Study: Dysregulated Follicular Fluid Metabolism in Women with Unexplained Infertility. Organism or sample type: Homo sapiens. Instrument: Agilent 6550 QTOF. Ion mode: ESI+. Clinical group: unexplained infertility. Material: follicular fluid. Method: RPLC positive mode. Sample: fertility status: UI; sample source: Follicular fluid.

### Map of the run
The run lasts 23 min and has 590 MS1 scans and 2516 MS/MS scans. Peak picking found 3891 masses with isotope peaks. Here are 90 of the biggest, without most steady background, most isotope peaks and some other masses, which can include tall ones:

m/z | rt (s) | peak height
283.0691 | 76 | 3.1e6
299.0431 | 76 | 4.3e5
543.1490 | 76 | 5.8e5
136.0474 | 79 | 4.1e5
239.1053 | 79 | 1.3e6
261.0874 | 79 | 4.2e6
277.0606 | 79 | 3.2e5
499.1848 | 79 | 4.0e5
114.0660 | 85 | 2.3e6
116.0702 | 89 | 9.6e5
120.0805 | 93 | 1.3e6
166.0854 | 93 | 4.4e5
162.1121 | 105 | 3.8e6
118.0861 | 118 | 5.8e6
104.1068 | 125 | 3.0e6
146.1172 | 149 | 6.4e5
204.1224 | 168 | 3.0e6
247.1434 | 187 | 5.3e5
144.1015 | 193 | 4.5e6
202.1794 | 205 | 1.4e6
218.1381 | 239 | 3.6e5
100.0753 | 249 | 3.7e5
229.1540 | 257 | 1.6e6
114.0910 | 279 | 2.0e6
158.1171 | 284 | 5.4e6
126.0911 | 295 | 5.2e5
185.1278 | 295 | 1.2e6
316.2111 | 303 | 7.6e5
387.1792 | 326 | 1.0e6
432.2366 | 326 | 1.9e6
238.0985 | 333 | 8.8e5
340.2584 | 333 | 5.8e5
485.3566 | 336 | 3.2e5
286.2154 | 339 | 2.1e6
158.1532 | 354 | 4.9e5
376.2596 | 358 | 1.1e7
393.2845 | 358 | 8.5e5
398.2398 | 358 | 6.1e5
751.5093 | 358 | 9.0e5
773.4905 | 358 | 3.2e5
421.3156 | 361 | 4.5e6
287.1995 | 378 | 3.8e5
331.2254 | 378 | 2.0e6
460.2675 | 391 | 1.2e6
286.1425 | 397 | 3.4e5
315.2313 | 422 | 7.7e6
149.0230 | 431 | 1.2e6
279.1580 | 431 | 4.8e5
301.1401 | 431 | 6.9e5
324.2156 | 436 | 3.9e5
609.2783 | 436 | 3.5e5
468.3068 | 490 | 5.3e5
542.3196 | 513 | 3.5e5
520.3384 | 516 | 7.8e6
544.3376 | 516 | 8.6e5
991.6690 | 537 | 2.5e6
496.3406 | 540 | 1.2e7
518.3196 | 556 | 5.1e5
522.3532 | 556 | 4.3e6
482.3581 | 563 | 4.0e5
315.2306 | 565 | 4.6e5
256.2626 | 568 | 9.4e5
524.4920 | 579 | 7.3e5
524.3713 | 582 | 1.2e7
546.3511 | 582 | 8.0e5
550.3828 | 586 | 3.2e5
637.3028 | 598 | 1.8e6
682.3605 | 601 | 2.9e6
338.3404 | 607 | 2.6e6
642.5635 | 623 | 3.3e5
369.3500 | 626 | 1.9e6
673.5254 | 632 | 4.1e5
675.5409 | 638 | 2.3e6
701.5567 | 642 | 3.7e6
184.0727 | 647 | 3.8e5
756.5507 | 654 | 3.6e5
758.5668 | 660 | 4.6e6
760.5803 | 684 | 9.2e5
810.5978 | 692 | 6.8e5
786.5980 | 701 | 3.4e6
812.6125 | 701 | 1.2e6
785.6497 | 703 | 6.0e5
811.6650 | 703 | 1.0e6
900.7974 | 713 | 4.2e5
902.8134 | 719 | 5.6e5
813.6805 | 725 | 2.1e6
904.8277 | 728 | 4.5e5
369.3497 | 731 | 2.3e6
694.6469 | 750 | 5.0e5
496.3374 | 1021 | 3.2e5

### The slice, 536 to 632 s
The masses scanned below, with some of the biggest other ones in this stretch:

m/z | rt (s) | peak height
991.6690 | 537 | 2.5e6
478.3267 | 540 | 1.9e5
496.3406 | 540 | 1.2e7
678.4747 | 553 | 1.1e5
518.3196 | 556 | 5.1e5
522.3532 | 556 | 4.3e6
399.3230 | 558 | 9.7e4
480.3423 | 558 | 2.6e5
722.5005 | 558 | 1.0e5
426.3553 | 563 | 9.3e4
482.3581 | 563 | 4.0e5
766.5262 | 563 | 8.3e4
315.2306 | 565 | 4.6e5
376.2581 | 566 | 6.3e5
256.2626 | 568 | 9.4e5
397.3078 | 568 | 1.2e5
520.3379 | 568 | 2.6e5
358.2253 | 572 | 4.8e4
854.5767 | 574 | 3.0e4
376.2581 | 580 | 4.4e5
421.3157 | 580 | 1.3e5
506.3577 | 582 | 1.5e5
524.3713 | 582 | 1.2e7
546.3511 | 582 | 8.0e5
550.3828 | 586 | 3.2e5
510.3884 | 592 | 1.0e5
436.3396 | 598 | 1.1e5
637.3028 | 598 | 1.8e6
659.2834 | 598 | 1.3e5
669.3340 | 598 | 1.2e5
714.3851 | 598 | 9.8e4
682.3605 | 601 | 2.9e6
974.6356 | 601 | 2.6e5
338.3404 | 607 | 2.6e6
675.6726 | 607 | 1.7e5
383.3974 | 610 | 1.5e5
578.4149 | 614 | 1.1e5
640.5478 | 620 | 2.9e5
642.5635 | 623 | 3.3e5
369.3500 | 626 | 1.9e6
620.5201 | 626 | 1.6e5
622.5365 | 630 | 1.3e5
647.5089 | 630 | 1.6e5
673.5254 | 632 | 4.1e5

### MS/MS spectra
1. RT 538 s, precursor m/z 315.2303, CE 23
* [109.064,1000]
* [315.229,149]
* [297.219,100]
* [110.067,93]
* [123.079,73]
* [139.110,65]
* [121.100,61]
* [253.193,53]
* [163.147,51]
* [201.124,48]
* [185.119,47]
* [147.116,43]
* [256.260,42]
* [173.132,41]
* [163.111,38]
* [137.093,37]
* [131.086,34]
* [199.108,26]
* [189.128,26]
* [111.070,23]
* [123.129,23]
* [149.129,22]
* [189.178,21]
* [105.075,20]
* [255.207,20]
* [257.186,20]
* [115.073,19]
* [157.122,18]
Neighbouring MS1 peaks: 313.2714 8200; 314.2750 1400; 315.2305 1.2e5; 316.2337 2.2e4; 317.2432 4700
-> Tentatively progesterone, CC(=O)C1CCC2C3CCC4=CC(=O)CCC4(C)C3CCC12C (C21H30O2, [M+H]+). Confidence 0.57. Class: Steroids and steroid derivatives.
Chance of each structure for C21H30O2 [M+H]+: progesterone, CC(=O)C1CCC2C3CCC4=CC(=O)CCC4(C)C3CCC12C 0.57 | C=C1CCC(O)CC1=CC=C1CCCC2(C)C(C(C)=O)CCC12 0.08 | CC(=O)C1CCC2C1CCC1(C)C2CCC2=CC(=O)CCC21C 0.07 | CC(C)C12CCC3C(CCC4=CC(=O)CCC43C)C1CCC2=O 0.04 | other 0.24

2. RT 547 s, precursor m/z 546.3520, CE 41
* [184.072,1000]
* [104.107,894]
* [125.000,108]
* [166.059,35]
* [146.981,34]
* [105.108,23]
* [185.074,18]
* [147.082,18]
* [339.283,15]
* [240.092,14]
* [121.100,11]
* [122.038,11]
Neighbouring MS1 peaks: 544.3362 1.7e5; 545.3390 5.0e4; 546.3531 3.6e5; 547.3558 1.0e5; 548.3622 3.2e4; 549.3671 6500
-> Fragments: 184.072 C5H15NO4P+, 125.000 C2H6O4P+, 104.107 C5H14NO+. C28H53NO7P+; most likely C28H52NO7P as [M+H]+. No structure assigned. Confidence 0.97. Class: Glycerophospholipids.

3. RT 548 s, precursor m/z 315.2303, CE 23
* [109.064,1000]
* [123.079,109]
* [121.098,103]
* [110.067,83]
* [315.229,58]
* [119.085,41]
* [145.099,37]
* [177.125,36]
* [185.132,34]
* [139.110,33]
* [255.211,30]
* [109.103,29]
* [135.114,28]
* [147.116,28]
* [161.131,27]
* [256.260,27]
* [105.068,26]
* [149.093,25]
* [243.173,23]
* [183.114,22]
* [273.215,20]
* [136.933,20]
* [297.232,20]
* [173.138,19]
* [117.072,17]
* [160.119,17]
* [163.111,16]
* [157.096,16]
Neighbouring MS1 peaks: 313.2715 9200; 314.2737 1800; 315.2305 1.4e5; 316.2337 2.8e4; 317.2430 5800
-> Tentatively progesterone, CC(=O)C1CCC2C3CCC4=CC(=O)CCC4(C)C3CCC12C or a related isomer (C21H30O2, [M+H]+). Confidence 0.67. Class: Steroids and steroid derivatives. This scan alone may not settle the call.
Chance of each structure for C21H30O2 [M+H]+: progesterone, CC(=O)C1CCC2C3CCC4=CC(=O)CCC4(C)C3CCC12C 0.47 | CC(=O)C1CCC2C1CCC1(C)C2CCC2=CC(=O)CCC21C 0.14 | C=C1CCC(O)CC1=CC=C1CCCC2(C)C(C(C)=O)CCC12 0.09 | CC(C)C12CCC3C(CCC4=CC(=O)CCC43C)C1CCC2=O 0.05 | CC(=O)C1CCC2C3CCC4=CCC(=O)CC4(C)C3CCC12C 0.03 | other 0.22

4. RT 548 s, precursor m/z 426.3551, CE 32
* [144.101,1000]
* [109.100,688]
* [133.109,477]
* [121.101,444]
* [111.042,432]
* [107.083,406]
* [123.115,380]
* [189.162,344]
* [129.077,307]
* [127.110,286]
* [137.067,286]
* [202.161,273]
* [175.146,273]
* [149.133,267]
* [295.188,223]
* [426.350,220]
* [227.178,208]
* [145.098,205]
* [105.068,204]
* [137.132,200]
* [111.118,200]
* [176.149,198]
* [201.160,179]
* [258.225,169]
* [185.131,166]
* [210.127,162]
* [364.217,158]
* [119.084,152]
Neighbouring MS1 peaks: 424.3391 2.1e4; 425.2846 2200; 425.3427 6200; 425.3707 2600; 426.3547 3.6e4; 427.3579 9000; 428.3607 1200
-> Tentative composition C25H48NO4+. This scan alone may not settle the call. Confidence 0.78.

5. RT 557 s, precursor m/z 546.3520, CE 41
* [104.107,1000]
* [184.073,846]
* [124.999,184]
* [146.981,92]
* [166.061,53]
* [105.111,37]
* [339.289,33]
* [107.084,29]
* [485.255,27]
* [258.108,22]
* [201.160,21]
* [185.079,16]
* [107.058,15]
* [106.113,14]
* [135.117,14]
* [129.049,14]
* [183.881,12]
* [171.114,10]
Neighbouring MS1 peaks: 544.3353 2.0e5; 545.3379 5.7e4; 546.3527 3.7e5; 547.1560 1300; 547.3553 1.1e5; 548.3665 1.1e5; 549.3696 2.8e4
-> C28H53NO7P+; most likely C28H52NO7P as [M+H]+. No structure assigned. Confidence 0.97. Class: Glycerophospholipids.

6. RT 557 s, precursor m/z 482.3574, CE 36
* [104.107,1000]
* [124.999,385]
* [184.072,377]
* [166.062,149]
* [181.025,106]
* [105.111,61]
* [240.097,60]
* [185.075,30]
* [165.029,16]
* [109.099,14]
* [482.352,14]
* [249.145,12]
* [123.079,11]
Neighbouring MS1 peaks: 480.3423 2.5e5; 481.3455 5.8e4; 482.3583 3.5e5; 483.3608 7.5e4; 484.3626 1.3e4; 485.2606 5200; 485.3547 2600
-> Fragment formulas: 184.072 C5H15NO4P+, 124.999 C2H6O4P+, 104.107 C5H14NO+. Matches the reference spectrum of LPC O-16:0: C24H52NO6P, ion [M+H]+. (ether lysophosphatidylcholine)

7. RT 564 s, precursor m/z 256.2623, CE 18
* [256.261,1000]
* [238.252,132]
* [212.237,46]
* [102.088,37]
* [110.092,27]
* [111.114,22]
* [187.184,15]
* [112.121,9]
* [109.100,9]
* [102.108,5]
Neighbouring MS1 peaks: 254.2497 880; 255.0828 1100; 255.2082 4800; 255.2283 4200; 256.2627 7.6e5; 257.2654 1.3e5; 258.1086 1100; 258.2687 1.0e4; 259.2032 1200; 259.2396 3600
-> Assigned ions: 238.252 C16H32N+, 212.237 C14H30N+, 109.100 C8H13+. Composition C16H34NO+; not identified further. May be an in-source fragment. Confidence 0.97.

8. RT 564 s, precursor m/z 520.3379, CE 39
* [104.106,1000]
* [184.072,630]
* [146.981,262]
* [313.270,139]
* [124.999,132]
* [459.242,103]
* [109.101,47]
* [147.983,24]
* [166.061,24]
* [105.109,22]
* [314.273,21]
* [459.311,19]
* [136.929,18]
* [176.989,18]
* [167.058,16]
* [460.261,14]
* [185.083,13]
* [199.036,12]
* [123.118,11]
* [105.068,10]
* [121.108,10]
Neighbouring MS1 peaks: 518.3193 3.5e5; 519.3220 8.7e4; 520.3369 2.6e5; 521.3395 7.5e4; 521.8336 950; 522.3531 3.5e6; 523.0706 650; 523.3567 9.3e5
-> C26H51NO7P+; most likely C26H50NO7P as [M+H]+. No structure assigned. Confidence 0.85. Class: Glycerophospholipids.

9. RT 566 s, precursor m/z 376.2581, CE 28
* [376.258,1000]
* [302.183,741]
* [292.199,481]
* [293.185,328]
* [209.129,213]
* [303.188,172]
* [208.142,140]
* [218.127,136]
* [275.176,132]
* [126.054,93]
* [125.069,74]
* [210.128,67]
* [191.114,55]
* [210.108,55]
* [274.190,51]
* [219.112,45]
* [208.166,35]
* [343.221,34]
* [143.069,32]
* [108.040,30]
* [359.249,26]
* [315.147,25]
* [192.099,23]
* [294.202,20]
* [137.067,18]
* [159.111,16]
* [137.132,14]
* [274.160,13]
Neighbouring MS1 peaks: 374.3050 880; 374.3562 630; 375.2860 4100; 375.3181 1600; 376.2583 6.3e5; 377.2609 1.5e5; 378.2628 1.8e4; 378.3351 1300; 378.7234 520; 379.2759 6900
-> Tentatively CC(C)(C)C(=O)Nc1cc(NC(=O)C(C)(C)C)cc(NC(=O)C(C)(C)C)c1 (C21H33N3O3, [M+H]+). Confidence 0.51. Class: Benzene and substituted derivatives.
Chance of each structure for C21H33N3O3 [M+H]+: CC(C)(C)C(=O)Nc1cc(NC(=O)C(C)(C)C)cc(NC(=O)C(C)(C)C)c1 0.51 | other 0.49

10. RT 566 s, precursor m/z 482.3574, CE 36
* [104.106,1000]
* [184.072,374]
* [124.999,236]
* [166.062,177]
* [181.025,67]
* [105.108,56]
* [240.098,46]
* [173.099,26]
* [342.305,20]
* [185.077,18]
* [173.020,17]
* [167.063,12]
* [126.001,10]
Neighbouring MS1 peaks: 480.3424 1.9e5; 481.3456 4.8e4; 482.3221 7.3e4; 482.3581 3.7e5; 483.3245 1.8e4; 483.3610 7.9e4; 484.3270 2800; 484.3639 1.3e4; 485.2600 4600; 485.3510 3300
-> Diagnostic: 184.072 phosphocholine head group, 104.106 choline. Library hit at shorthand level: LPC O-16:0 | C24H52NO6P | [M+H]+. Could also be PC O-16:0. Compound class: ether lysophosphatidylcholine.

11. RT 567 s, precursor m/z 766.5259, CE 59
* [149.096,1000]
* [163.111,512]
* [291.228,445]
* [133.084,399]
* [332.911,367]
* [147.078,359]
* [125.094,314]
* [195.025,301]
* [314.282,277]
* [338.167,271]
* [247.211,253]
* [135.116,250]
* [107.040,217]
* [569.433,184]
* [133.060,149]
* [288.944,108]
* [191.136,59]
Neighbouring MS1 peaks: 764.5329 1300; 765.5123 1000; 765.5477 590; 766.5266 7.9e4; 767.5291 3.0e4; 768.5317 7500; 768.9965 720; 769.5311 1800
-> Small ions: 163.111 C11H15O+, 135.116 C10H15+.

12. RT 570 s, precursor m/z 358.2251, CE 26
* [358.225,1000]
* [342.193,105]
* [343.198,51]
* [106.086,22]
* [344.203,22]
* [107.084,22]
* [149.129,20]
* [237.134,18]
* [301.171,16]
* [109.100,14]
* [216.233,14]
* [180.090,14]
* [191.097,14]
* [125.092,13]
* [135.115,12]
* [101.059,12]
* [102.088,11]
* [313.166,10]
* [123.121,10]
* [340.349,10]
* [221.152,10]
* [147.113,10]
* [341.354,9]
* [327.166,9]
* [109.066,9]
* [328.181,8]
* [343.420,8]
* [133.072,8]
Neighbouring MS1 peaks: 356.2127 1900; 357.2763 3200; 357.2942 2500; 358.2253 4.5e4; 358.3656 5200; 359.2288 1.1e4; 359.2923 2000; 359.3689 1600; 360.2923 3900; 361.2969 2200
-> Composition C24H28N3+; not identified further. This scan alone may not settle the call.

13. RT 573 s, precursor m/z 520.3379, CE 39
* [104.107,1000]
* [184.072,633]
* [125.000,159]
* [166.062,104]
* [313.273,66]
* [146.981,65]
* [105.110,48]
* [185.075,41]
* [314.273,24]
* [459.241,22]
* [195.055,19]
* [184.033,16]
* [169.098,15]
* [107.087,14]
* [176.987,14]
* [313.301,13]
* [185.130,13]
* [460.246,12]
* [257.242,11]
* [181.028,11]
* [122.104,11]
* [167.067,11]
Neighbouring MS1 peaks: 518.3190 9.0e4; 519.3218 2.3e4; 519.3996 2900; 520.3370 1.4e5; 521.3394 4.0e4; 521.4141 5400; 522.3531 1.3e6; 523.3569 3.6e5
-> C26H51NO7P+; most likely C26H50NO7P as [M+H]+. No structure assigned. Confidence 0.86. Class: Glycerophospholipids.

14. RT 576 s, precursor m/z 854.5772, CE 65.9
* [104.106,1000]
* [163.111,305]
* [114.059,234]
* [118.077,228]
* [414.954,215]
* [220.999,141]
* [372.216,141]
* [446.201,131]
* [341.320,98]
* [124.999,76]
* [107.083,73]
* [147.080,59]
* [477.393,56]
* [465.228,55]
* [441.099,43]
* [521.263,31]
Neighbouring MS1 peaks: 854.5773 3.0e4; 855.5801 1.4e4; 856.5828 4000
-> Small ions: 163.111 C11H15O+, 104.106 C5H14NO+. Commonly read as 104.106 (choline), though other structures fit.

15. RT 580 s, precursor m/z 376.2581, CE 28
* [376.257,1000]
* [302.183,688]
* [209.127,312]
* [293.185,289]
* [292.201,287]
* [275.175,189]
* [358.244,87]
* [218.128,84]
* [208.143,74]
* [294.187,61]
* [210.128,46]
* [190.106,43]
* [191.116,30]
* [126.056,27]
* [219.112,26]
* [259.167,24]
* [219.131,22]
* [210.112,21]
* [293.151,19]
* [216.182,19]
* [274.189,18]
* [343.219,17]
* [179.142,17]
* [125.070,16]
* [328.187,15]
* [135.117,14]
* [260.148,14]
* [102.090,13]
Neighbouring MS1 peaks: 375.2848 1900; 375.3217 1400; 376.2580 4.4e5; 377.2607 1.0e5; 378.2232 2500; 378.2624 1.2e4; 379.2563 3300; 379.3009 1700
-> Tentatively CC(C)(C)C(=O)Nc1cc(NC(=O)C(C)(C)C)cc(NC(=O)C(C)(C)C)c1 (C21H33N3O3, [M+H]+). Confidence 0.51. Class: Benzene and substituted derivatives.
Chance of each structure for C21H33N3O3 [M+H]+: CC(C)(C)C(=O)Nc1cc(NC(=O)C(C)(C)C)cc(NC(=O)C(C)(C)C)c1 0.51 | other 0.49

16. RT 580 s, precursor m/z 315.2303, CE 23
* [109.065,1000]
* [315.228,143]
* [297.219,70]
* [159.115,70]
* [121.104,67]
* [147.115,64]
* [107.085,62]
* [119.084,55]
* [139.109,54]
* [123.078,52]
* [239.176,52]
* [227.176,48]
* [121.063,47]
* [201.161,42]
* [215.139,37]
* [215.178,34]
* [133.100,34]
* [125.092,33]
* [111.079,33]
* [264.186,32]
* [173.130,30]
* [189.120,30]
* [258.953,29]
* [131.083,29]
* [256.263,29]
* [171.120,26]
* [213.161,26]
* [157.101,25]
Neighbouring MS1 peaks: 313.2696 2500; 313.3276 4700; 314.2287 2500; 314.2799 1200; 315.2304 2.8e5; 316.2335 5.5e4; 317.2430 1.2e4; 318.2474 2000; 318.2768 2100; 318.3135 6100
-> Tentatively progesterone, CC(=O)C1CCC2C3CCC4=CC(=O)CCC4(C)C3CCC12C or a related isomer (C21H30O2, [M+H]+). Confidence 0.67. Class: Steroids and steroid derivatives. This scan alone may not settle the call.
Chance of each structure for C21H30O2 [M+H]+: progesterone, CC(=O)C1CCC2C3CCC4=CC(=O)CCC4(C)C3CCC12C 0.47 | CC(=O)C1CCC2C1CCC1(C)C2CCC2=CC(=O)CCC21C 0.14 | C=C1CCC(O)CC1=CC=C1CCCC2(C)C(C(C)=O)CCC12 0.09 | CC(C)C12CCC3C(CCC4=CC(=O)CCC43C)C1CCC2=O 0.05 | CC(=O)C1CCC2C3CCC4=CCC(=O)CC4(C)C3CCC12C 0.03 | other 0.22

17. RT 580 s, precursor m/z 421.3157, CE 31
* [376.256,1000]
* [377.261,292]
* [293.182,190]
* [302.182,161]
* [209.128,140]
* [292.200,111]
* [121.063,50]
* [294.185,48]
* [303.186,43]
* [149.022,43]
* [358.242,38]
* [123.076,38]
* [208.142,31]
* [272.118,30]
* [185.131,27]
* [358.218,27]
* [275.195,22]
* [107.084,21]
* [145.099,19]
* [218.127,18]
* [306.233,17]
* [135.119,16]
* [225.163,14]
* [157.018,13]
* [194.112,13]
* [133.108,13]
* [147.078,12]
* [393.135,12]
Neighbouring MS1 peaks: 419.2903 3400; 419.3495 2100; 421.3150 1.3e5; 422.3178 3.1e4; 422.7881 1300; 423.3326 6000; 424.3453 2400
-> Tentative formulas, best first: C23H41N4O3+, score 0.09.

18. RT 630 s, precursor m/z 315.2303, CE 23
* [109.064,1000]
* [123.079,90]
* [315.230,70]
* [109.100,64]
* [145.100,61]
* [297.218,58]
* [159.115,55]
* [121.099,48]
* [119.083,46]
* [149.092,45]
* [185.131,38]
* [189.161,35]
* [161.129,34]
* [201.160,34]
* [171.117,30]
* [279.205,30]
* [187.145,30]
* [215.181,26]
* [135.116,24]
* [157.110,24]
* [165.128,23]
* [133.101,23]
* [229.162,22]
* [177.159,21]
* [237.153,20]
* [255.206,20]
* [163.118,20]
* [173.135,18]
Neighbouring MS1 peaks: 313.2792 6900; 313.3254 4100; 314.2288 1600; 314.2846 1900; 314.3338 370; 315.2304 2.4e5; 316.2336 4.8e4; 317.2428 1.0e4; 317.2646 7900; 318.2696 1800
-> Tentative composition C21H31O2+. This spectrum alone may not be enough to confirm it. Confidence 0.67.

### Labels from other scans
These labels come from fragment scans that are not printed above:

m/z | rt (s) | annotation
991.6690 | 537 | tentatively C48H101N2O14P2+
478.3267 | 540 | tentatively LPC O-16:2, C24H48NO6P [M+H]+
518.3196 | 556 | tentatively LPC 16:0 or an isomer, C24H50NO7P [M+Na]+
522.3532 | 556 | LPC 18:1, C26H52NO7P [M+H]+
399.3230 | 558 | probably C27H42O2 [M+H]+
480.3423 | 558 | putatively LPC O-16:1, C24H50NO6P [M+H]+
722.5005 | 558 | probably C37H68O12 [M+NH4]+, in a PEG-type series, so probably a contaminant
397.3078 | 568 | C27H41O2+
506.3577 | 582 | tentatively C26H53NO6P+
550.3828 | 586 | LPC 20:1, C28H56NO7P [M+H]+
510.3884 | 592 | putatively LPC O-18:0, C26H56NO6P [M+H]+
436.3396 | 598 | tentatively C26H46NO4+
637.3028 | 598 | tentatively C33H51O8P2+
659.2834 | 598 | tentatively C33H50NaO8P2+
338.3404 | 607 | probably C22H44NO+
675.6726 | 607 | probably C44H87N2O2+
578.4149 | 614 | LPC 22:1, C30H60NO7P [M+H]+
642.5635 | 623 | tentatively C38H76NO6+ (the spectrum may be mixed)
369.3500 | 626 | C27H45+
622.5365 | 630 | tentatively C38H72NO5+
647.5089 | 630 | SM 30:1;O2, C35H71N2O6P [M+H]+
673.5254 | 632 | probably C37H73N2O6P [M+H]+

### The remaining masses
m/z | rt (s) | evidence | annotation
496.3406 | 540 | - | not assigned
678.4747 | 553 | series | probably an ethoxylated polymer, one of a series with steps of C2H4O
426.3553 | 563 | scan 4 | tentatively C25H48NO4+
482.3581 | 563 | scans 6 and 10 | putatively LPC O-16:0, C24H52NO6P [M+H]+
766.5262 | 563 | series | probably an ethoxylated polymer, one of a series with steps of C2H4O
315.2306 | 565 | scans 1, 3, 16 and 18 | tentatively progesterone, C21H30O2 [M+H]+
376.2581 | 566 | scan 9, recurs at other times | tentatively CC(C)(C)C(=O)Nc1cc(NC(=O)C(C)(C)C)cc(NC(=O)C(C)(C)C)c1, C21H33N3O3 [M+H]+, usually a lab contaminant (perhaps background, or a peak's tail)
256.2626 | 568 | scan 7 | C16H34NO+
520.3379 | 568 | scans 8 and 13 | probably C26H50NO7P [M+H]+
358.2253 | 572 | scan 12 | probably C24H28N3+
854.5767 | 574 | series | probably an ethoxylated polymer, one of a series with steps of C2H4O
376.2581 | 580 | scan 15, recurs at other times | tentatively CC(C)(C)C(=O)Nc1cc(NC(=O)C(C)(C)C)cc(NC(=O)C(C)(C)C)c1, C21H33N3O3 [M+H]+, usually a lab contaminant (perhaps background, or a peak's tail)
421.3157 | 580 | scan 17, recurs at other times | not assigned (perhaps background, or a peak's tail)
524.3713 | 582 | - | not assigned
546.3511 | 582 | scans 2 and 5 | probably C28H52NO7P [M+H]+
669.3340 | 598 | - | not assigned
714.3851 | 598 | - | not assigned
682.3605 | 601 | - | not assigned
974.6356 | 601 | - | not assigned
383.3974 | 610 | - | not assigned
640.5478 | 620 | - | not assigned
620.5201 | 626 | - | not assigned